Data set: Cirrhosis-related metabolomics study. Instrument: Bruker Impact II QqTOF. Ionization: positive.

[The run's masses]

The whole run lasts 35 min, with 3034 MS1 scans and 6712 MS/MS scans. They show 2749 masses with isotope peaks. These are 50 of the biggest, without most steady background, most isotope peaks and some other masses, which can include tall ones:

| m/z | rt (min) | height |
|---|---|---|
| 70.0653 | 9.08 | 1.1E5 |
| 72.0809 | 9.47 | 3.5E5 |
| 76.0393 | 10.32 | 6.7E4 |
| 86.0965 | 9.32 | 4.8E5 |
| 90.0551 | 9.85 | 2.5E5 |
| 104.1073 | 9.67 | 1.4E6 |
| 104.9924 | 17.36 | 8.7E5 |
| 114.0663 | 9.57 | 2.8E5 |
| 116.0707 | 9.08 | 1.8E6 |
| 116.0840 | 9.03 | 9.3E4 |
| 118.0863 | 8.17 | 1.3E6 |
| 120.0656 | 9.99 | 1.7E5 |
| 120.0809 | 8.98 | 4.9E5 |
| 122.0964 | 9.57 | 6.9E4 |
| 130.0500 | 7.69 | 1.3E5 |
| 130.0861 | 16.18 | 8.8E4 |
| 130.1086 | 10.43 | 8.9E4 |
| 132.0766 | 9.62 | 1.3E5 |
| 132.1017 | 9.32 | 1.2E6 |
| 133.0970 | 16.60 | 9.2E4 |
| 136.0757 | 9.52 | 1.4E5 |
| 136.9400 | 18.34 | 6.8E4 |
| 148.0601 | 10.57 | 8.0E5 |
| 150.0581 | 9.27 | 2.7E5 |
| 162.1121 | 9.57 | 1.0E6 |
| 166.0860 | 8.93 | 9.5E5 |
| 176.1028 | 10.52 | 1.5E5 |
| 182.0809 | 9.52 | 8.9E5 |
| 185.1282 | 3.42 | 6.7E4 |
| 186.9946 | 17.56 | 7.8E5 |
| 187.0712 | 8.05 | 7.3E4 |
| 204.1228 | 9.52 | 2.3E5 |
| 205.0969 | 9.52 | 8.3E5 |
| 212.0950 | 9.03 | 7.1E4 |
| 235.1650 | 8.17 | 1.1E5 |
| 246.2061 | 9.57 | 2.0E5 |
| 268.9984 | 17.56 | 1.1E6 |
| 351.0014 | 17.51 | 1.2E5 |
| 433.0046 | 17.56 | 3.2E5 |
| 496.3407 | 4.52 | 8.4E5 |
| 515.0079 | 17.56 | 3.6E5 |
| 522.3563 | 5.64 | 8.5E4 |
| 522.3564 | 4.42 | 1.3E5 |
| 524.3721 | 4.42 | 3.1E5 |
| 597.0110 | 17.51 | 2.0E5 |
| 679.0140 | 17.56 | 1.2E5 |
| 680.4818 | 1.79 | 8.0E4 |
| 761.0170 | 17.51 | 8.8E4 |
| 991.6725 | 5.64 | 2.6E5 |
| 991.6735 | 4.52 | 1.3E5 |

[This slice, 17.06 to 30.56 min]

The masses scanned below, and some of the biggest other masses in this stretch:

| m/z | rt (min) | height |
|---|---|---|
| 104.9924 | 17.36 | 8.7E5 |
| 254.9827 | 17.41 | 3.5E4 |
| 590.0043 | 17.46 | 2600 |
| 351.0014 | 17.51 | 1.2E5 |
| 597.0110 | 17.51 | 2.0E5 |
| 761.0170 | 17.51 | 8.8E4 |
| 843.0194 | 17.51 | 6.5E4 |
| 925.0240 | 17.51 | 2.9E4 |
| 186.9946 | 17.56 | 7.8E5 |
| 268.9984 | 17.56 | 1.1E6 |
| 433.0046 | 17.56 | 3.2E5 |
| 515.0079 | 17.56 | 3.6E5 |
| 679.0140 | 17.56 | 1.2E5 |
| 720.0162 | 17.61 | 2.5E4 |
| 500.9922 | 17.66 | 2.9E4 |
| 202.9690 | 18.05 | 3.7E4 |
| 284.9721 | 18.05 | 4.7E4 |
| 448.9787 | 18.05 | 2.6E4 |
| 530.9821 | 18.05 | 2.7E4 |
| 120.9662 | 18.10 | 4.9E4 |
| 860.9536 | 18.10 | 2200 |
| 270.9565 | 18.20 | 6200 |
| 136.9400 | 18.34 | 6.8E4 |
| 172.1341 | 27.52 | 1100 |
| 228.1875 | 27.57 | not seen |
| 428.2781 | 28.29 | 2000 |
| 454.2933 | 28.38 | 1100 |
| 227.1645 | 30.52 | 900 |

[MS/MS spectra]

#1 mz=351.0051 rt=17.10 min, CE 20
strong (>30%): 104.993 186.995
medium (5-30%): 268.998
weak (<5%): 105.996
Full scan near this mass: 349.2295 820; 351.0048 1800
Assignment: Reads as salt cluster ion (C8H12O8Na5+). Estimated probability 0.97.

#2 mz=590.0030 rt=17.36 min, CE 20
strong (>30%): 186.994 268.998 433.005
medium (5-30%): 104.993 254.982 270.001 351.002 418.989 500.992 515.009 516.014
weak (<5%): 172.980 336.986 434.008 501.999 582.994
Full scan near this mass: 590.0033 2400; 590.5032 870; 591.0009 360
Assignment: Likely multiply charged ion. This ion alone may not settle the call. Estimated probability 0.90.

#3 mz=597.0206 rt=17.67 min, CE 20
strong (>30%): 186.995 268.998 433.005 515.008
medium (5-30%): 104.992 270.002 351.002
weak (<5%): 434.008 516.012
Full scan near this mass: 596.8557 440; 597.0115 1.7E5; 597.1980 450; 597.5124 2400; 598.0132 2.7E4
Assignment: Reads as salt cluster ion (C14H21O14Na8+). Estimated probability 0.94.

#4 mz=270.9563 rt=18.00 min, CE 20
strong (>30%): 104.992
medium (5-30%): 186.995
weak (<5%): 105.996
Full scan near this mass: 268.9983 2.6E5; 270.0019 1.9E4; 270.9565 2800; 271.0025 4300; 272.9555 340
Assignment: Reads as salt cluster ion (C5H7O6Na3K+). Estimated probability 0.97. The spectrum may be mixed.

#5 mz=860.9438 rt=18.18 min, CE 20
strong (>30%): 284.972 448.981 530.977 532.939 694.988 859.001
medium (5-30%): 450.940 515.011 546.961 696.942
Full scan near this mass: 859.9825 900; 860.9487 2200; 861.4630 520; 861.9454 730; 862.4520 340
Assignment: Reads as salt cluster ion (C17H28O22PNa9K+). Estimated probability 0.61.

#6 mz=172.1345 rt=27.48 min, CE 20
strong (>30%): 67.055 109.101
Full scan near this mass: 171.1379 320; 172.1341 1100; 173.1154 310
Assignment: Composition C9H18NO2+; not identified further. Estimated probability 1.00.
Annotated peaks:
- m/z 67.055 C5H7+
- m/z 109.101 C8H13+

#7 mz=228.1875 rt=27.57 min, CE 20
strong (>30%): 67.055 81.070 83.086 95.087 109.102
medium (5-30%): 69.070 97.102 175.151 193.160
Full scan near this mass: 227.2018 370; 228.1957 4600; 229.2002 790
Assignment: Unassigned.

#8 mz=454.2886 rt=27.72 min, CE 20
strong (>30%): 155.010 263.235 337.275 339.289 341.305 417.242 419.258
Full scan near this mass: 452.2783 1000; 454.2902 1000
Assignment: Composition C21H45NO7P+; not identified further. Estimated probability 0.90. Likely class: Glycerophospholipids.
Annotated peaks:
- m/z 155.010 C3H8O5P+
- m/z 263.235 C18H31O+
- m/z 419.258 C21H40O6P+

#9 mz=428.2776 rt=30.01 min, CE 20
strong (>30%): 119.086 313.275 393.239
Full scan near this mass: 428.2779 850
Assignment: Probably LPA 16:0, C19H39O7P, as [M+NH4]+. This scan alone may not settle the call. Estimated probability 0.80.
Annotated peaks:
- m/z 119.086 C9H11+
- m/z 393.239 C19H38O6P+

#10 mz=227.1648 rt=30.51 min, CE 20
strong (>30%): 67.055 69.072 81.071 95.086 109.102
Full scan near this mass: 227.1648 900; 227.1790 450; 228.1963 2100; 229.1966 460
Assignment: Composition C13H23O3+; not identified further. Estimated probability 0.95.
Chance of each structure for C13H22O3 [M+H]+:
- Fresh decan-2-one, CC1CCC(C(C)C)C2(C1)OC(=O)C(C)O2, p=22%
- none of these, p=78%
Annotated peaks:
- m/z 67.055 C5H7+
- m/z 69.072 C5H9+
- m/z 81.071 C6H9+
- m/z 95.086 C7H11+
- m/z 109.102 C8H13+

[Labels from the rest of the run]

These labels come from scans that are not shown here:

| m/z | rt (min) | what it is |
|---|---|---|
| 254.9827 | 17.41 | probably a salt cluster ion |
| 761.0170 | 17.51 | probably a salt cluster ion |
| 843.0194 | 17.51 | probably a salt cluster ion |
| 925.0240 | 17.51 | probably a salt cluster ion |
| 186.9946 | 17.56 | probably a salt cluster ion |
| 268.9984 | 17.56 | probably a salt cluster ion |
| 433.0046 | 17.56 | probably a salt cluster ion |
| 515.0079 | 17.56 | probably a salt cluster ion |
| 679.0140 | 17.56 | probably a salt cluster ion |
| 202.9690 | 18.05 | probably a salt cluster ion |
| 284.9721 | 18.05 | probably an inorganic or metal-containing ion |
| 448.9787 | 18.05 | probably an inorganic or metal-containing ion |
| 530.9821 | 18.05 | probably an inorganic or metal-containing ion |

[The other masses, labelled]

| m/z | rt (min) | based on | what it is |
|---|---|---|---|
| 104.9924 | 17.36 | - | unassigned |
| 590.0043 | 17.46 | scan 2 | probably a multiply charged ion |
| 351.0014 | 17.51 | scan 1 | probably a salt cluster ion |
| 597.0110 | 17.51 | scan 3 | probably a salt cluster ion |
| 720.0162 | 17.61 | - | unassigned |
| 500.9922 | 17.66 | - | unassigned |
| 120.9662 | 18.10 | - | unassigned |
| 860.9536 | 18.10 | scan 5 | probably a salt cluster ion |
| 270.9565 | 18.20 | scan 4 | probably a salt cluster ion |
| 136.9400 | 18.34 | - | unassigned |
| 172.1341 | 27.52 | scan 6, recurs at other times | C9H18NO2+ (perhaps background, or a peak's tail) |
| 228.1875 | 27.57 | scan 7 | unassigned |
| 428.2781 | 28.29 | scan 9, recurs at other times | likely LPA 16:0, C19H39O7P [M+NH4]+ (perhaps background, or a peak's tail) |
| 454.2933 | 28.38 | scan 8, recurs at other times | C21H45NO7P+ (perhaps background, or a peak's tail) |
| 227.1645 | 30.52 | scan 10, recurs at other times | C13H23O3+ (perhaps background, or a peak's tail) |